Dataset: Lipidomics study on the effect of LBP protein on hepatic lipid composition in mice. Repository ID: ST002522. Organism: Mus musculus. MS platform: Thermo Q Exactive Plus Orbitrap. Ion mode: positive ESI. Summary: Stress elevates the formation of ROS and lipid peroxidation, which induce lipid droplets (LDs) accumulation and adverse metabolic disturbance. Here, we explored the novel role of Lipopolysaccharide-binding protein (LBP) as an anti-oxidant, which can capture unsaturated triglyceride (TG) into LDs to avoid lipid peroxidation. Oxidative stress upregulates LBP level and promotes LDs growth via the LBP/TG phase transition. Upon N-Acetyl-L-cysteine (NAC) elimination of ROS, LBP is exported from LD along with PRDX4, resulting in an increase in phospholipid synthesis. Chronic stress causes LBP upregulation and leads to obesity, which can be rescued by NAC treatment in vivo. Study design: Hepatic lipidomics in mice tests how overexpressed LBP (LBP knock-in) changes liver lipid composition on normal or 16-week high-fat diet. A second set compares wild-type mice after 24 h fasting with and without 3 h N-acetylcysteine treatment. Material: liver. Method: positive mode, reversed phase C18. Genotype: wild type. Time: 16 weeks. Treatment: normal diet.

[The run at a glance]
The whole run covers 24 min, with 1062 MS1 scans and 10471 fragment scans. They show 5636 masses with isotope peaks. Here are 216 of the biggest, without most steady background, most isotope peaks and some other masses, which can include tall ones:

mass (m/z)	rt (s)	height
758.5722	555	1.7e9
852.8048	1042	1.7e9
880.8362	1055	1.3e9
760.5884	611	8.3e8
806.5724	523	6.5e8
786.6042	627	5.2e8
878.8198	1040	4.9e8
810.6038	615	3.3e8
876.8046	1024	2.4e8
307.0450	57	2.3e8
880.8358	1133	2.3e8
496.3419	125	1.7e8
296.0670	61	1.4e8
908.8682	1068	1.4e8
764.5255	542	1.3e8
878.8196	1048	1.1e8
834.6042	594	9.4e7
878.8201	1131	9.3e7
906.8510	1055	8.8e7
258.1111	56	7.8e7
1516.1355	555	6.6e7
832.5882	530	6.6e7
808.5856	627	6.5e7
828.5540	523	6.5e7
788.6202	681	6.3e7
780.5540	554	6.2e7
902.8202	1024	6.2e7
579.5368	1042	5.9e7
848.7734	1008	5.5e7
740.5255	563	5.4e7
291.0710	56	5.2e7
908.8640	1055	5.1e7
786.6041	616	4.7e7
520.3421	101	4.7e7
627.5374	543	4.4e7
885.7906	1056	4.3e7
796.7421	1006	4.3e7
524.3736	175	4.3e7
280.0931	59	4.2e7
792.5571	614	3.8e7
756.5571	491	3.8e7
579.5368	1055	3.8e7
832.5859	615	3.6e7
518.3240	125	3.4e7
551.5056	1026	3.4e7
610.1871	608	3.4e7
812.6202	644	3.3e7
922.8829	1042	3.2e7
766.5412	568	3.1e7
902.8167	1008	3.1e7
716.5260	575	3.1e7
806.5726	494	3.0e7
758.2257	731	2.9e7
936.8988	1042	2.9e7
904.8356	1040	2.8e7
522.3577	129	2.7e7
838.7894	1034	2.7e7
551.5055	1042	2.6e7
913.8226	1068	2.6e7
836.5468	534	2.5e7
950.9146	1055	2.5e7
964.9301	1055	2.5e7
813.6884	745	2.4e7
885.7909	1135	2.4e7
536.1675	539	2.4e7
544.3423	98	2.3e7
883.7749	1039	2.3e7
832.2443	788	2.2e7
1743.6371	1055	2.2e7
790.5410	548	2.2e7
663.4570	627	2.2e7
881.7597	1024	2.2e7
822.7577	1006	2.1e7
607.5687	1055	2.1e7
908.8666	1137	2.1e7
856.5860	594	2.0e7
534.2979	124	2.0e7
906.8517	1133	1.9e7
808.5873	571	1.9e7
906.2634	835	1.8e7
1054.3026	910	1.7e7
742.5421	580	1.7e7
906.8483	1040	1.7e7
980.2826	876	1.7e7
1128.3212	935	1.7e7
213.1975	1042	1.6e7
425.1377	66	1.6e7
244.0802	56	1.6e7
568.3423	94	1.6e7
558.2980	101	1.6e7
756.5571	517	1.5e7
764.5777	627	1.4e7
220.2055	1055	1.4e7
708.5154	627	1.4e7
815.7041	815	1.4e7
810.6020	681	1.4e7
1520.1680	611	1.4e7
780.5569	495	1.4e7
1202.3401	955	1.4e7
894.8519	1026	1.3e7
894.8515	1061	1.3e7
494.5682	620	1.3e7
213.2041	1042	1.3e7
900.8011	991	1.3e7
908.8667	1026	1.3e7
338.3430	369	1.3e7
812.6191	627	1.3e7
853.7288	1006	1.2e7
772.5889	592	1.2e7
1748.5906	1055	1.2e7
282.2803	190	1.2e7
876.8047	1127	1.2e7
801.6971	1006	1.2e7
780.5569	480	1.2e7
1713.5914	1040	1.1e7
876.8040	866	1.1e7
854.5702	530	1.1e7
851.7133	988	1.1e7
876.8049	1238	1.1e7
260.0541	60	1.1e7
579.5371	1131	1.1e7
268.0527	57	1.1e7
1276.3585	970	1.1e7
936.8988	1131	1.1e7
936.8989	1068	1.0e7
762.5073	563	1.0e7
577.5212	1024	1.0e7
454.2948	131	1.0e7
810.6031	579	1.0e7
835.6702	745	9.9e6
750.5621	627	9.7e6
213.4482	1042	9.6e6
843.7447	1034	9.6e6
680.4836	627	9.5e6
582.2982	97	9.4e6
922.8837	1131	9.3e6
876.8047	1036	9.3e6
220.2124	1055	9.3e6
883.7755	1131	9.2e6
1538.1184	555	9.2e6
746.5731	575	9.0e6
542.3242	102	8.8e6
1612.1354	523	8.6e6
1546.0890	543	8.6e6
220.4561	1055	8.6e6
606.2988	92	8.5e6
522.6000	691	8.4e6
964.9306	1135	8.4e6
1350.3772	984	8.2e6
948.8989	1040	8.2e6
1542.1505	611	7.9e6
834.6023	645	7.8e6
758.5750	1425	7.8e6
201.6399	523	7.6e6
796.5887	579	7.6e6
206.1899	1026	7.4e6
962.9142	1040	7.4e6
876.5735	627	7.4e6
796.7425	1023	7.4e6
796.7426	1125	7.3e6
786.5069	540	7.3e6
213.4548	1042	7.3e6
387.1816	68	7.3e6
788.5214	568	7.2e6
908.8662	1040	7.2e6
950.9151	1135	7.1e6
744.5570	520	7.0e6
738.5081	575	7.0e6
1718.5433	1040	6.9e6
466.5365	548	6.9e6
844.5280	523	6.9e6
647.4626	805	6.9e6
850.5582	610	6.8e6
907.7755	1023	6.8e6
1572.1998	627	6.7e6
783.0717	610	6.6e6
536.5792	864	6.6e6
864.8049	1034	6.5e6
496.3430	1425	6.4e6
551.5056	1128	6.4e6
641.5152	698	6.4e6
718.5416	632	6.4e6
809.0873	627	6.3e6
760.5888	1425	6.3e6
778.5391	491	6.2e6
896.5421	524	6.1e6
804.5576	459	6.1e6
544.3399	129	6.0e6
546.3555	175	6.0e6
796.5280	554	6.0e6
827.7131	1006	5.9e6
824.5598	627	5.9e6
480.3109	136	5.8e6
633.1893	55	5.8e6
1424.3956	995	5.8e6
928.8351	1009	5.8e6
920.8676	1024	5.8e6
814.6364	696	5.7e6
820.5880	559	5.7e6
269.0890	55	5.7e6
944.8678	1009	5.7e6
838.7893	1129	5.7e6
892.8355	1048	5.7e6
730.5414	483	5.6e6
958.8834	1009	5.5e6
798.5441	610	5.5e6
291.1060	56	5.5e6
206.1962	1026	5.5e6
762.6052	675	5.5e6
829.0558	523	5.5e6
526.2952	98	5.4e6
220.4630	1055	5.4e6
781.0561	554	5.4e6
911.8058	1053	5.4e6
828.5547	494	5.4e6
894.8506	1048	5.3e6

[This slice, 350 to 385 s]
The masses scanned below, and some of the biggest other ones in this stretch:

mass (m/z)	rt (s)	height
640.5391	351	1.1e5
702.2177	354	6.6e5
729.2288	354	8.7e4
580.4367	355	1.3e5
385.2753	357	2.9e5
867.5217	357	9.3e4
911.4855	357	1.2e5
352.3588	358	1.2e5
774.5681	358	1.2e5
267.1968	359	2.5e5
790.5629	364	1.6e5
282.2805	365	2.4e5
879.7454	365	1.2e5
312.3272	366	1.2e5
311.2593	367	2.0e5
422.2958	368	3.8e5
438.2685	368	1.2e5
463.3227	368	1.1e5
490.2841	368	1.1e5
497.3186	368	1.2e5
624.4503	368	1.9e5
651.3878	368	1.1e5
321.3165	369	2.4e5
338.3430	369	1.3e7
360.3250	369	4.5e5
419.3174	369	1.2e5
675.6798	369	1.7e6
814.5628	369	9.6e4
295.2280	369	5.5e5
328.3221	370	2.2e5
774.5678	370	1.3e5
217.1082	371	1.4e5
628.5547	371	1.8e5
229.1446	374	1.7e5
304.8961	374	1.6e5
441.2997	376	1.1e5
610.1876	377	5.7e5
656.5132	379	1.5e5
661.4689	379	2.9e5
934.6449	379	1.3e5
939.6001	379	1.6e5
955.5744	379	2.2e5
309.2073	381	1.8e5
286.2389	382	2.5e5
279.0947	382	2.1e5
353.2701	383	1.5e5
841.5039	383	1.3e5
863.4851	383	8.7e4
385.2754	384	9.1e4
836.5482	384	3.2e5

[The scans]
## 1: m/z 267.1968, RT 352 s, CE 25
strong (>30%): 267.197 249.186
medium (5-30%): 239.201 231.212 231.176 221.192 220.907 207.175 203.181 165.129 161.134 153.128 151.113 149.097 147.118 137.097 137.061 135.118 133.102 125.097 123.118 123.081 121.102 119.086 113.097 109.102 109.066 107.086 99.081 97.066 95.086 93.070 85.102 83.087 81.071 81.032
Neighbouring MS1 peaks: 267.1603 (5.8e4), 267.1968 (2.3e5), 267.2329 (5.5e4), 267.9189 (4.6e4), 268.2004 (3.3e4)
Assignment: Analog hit: FA 18:2;O | [M+H]+ | delta -30.0470 | -C2H6. 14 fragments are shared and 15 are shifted. Formula C16H26O3, [M+H]+. The scaffold is a hypothesis.
Assigned peaks: 81.071: C6H9+; 83.087: C6H11+; 93.070: C7H9+; 95.086: C7H11+; 97.066: C6H9O+; 99.081: C6H11O+; 107.086: C8H11+; 109.066: C7H9O+; 109.102: C8H13+; 119.086: C9H11+; 121.102: C9H13+; 123.081: C8H11O+; 123.118: C9H15+; 133.102: C10H13+; 135.118: C10H15+; 137.097: C9H13O+; 147.118: C11H15+; 149.097: C10H13O+; 151.113: C10H15O+; 153.128: C10H17O+; 161.134: C12H17+; 165.129: C11H17O+; 203.181: C15H23+; 221.192: C15H25O+; 231.176: C16H23O+; 249.186: C16H25O2+; 267.197: precursor

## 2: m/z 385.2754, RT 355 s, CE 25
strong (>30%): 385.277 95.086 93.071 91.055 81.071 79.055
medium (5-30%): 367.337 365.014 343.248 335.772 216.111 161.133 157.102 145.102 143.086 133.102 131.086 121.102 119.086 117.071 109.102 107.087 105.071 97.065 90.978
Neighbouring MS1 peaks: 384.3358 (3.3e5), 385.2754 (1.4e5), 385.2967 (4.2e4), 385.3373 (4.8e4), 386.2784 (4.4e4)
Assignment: The ion is C25H37O3+. Estimated probability 1.00.
Assigned peaks: 79.055: C6H7+; 81.071: C6H9+; 91.055: C7H7+; 93.071: C7H9+; 95.086: C7H11+; 97.065: C6H9O+; 105.071: C8H9+; 107.087: C8H11+; 109.102: C8H13+; 117.071: C9H9+; 119.086: C9H11+; 121.102: C9H13+; 131.086: C10H11+; 133.102: C10H13+; 143.086: C11H11+; 145.102: C11H13+; 157.102: C12H13+; 385.277: precursor

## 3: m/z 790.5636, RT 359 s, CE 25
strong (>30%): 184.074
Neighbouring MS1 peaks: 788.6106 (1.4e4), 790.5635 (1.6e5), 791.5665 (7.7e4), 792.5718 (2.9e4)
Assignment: C42H81NO10P+; most likely C42H80NO10P as [M+H]+. No structure assigned. Estimated probability 0.93. Likely class: Glycerophospholipids.
Assigned peaks: 184.074: C5H15NO4P+

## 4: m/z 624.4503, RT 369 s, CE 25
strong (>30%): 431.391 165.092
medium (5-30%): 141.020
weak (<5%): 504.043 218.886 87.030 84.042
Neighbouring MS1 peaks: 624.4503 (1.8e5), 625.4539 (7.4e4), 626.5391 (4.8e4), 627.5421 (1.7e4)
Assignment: C35H62NO8+; most likely C35H58O8 as [M+NH4]+. No structure assigned. Estimated probability 0.99. Likely class: Prenol lipids.
Assigned peaks: 141.020: C6H5O4+; 165.092: C10H13O2+; 431.391: C29H51O2+
Candidates for C35H58O8 [M+NH4]+, with the chance of each: 0.21 Cc1c(C)c2c(c(C)c1OC1OC(C(=O)O)C(O)C(O)C1O)CCC(C)(CCCC(C)CCCC(C)CCCC(C)C)O2 (in silico); 0.79 not listed

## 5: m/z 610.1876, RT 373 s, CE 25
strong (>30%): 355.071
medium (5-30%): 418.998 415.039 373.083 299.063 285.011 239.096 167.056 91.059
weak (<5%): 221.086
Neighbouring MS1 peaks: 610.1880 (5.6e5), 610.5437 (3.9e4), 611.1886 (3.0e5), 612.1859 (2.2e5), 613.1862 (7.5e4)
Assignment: Likely siloxane background ion. Estimated probability 0.95.

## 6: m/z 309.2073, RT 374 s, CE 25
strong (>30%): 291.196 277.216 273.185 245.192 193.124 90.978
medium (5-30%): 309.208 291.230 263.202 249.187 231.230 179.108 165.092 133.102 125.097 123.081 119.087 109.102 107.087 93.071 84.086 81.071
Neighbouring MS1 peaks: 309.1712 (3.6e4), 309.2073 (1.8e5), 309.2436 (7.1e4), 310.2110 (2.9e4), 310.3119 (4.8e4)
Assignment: The ion is C18H29O4+.

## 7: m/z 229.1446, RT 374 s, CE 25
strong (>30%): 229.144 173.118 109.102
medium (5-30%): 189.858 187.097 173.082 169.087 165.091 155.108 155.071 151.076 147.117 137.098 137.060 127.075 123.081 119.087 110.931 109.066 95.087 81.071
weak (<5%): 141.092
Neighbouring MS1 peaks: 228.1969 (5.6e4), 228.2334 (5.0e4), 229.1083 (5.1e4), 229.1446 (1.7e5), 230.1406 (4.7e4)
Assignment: C12H21O4+; most likely C12H20O4 as [M+H]+. No structure assigned. Estimated probability 0.76.
Assigned peaks: 81.071: C6H9+; 95.087: C7H11+; 109.066: C7H9O+; 109.102: C8H13+; 119.087: C9H11+; 123.081: C8H11O+; 137.098: C9H13O+; 141.092: C8H13O2+; 147.117: C11H15+; 151.076: C9H11O2+; 155.071: C8H11O3+; 155.108: C9H15O2+; 169.087: C9H13O3+; 173.082: C8H13O4+; 173.118: C9H17O3+; 187.097: C9H15O4+; 229.144: precursor

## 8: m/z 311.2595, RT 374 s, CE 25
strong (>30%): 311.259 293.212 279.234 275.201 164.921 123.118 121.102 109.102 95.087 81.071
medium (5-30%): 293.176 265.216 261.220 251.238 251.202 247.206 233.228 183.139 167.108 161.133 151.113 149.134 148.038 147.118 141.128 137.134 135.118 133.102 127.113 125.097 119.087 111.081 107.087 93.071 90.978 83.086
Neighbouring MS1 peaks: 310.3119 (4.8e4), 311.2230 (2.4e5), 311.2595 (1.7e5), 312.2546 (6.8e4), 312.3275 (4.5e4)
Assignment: The ion is C19H35O3+. This scan alone may not settle the call. Estimated probability 0.98. The spectrum may be mixed.
Assigned peaks: 81.071: C6H9+; 83.086: C6H11+; 93.071: C7H9+; 95.087: C7H11+; 107.087: C8H11+; 109.102: C8H13+; 111.081: C7H11O+; 119.087: C9H11+; 121.102: C9H13+; 123.118: C9H15+; 125.097: C8H13O+; 127.113: C8H15O+; 133.102: C10H13+; 135.118: C10H15+; 137.134: C10H17+; 147.118: C11H15+; 149.134: C11H17+; 151.113: C10H15O+; 161.133: C12H17+; 167.108: C10H15O2+; 183.139: C11H19O2+; 233.228: C17H29+; 251.202: C16H27O2+; 279.234: C18H31O2+; 311.259: precursor

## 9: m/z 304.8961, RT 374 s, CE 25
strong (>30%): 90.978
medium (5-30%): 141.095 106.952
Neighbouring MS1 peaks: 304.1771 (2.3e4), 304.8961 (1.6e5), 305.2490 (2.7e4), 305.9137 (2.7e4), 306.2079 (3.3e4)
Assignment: Likely inorganic or metal-containing ion. This scan alone may not settle the call. Estimated probability 0.78.

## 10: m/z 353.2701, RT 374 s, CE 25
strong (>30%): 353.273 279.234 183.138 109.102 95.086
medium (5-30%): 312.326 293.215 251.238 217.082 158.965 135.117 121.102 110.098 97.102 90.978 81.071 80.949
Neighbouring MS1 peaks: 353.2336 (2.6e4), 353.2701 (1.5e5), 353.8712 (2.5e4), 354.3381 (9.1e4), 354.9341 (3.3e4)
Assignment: A weak lead: MG 18:3, C21H36O4, [M+H]+. Estimated probability 0.68.
Assigned peaks: 81.071: C6H9+; 95.086: C7H11+; 97.102: C7H13+; 109.102: C8H13+; 121.102: C9H13+; 135.117: C10H15+; 251.238: C17H31O+; 279.234: C18H31O2+; 353.273: precursor

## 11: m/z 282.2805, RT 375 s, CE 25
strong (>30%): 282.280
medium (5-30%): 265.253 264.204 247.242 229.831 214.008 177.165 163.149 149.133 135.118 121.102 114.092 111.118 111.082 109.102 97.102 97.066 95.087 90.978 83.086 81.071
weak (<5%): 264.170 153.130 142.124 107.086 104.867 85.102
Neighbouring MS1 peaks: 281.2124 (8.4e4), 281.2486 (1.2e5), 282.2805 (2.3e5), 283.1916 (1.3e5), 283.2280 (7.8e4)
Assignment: The ion is C18H36NO+. Estimated probability 1.00. Likely class: Fatty Acyls.
Assigned peaks: 81.071: C6H9+; 83.086: C6H11+; 85.102: C6H13+; 95.087: C7H11+; 97.066: C6H9O+; 97.102: C7H13+; 107.086: C8H11+; 109.102: C8H13+; 111.082: C7H11O+; 111.118: C8H15+; 114.092: C6H12NO+; 121.102: C9H13+; 135.118: C10H15+; 142.124: C8H16NO+; 149.133: C11H17+; 282.280: precursor

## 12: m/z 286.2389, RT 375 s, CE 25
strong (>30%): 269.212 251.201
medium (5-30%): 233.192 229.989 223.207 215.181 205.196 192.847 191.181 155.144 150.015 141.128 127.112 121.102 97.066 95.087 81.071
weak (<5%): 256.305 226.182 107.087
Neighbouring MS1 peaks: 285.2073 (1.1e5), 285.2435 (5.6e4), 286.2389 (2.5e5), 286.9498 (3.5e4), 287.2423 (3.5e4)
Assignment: C16H32NO3+; most likely C16H28O3 as [M+NH4]+. No structure assigned.

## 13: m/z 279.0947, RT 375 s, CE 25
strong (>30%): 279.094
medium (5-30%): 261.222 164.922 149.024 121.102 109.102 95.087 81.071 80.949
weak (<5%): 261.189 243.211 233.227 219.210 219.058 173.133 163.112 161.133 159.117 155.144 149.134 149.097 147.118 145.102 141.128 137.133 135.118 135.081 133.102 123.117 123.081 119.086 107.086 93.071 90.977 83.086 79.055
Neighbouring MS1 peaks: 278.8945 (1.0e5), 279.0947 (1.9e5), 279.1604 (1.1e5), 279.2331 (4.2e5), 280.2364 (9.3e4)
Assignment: Ion formula probably C18H16OP+. This scan alone may not settle the call. The spectrum may be mixed.

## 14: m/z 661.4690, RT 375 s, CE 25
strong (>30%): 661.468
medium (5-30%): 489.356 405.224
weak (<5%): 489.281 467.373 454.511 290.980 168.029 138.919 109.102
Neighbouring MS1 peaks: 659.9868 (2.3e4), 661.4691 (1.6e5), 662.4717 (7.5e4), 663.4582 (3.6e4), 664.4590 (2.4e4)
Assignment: The ion is C37H66NaO8+. This scan alone may not settle the call.

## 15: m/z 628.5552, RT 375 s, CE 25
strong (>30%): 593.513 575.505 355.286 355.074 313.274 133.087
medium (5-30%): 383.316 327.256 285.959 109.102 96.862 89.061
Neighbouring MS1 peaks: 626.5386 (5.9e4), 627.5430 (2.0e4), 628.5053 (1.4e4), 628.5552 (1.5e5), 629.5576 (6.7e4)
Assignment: The ion is C37H74NO6+. This scan alone may not settle the call.

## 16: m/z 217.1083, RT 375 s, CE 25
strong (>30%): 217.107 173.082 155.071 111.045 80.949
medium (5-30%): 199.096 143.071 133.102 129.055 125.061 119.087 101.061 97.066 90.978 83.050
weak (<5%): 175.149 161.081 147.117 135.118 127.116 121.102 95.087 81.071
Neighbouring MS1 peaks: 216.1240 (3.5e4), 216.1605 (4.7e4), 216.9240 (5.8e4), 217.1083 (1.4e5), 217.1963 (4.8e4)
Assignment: Fragments with one fitting formula: 129.055 C6H9O3+, 125.061 C7H9O2+, 111.045 C6H7O2+, 101.061 C5H9O2+, 97.066 C6H9O+, 95.087 C7H11+, 83.050 C5H7O+, 81.071 C6H9+.

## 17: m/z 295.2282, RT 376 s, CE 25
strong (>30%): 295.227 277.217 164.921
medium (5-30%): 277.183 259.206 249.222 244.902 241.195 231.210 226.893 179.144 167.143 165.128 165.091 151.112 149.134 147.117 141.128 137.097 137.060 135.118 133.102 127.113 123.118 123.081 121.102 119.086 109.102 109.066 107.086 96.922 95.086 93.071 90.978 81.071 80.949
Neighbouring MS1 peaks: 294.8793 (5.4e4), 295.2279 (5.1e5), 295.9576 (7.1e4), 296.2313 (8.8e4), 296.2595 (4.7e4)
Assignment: Fragments with one fitting formula: 149.134 C11H17+, 137.097 C9H13O+, 135.118 C10H15+, 127.113 C8H15O+, 123.118 C9H15+, 121.102 C9H13+, 119.086 C9H11+, 109.102 C8H13+, 109.066 C7H9O+, 107.086 C8H11+, 95.086 C7H11+, 93.071 C7H9+, 81.071 C6H9+.

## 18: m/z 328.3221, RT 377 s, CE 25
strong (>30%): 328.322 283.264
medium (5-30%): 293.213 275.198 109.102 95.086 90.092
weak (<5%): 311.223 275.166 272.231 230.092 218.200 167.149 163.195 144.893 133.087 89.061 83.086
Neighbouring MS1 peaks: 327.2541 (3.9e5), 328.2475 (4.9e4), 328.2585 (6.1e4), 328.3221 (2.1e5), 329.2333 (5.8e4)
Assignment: Ion formula probably C20H42NO2+. The call may need more than this one scan.

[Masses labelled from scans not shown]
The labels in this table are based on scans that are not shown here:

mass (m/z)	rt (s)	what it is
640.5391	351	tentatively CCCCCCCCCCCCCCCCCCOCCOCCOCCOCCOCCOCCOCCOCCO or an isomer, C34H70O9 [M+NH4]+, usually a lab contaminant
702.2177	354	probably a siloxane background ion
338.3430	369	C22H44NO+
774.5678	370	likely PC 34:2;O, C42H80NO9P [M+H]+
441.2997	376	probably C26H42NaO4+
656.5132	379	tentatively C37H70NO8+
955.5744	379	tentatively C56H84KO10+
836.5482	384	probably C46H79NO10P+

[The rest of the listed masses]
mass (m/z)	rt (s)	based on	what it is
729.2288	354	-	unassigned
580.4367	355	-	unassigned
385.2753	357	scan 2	C25H37O3+
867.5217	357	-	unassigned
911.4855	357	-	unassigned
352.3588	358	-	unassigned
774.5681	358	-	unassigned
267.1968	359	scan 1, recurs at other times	probably C16H26O3 [M+H]+ (perhaps background, or a peak's tail)
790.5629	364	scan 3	probably C42H80NO10P [M+H]+
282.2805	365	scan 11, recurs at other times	C18H36NO+ (perhaps background, or a peak's tail)
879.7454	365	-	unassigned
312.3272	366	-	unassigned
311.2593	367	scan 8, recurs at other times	probably C19H35O3+ (the spectrum may be mixed) (perhaps background, or a peak's tail)
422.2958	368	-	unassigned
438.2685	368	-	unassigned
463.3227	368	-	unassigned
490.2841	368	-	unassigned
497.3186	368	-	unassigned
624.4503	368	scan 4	probably C35H58O8 [M+NH4]+
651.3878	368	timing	probably [M+2Na-H]+ of the molecule that gives 624.4503 (C35H58O8)
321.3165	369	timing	probably [M+H-NH3]+ of the molecule that gives 338.3430 (C22H43NO)
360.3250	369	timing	probably [M+Na]+ of the molecule that gives 338.3430 (C22H43NO)
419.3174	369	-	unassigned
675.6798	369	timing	probably [2M+H]+ of the molecule that gives 338.3430 (C22H43NO)
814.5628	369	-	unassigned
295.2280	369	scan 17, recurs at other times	unassigned (perhaps background, or a peak's tail)
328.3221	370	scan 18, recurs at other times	tentatively C20H42NO2+ (perhaps background, or a peak's tail)
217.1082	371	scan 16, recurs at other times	unassigned (perhaps background, or a peak's tail)
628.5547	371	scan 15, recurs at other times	probably C37H74NO6+ (perhaps background, or a peak's tail)
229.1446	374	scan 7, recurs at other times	probably C12H20O4 [M+H]+ (perhaps background, or a peak's tail)
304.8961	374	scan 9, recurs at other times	probably an inorganic or metal-containing ion (perhaps background, or a peak's tail)
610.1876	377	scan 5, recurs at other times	probably a siloxane background ion (perhaps background, or a peak's tail)
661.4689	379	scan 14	probably C37H66NaO8+
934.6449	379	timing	probably [M+NH4]+ of the molecule that gives 955.5744 (tentatively C56H84O10)
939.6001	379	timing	probably [M+Na]+ of the molecule that gives 955.5744 (tentatively C56H84O10)
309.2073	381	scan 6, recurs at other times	probably C18H29O4+ (perhaps background, or a peak's tail)
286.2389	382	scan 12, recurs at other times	probably C16H28O3 [M+NH4]+ (perhaps background, or a peak's tail)
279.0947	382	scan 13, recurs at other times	tentatively C18H16OP+ (the spectrum may be mixed) (perhaps background, or a peak's tail)
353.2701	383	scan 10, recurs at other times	tentatively MG 18:3, C21H36O4 [M+H]+ (perhaps background, or a peak's tail)
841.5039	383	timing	probably [M+Na]+ of the molecule that gives 836.5482 (C46H75O10P)
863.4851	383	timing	probably [M+2Na-H]+ of the molecule that gives 836.5482 (C46H75O10P)
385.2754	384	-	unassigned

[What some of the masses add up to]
- At 368 s, 2 masses probably come from one molecule, C35H58O8: 624.4503 [M+NH4]+ and 651.3878 [M+2Na-H]+.
- At 369 s, 4 masses probably come from one molecule, C22H43NO: 338.3430 [M+H]+, 360.3250 [M+Na]+, 675.6798 [2M+H]+ and 321.3165 [M+H-NH3]+.
- At 379 s, 3 masses probably come from one molecule, C56H84O10: 955.5744 [M+K]+, 939.6001 [M+Na]+ and 934.6449 [M+NH4]+.
- At 384 s, 3 masses probably come from one molecule, C46H75O10P: 836.5482 [M+NH4]+, 841.5039 [M+Na]+ and 863.4851 [M+2Na-H]+.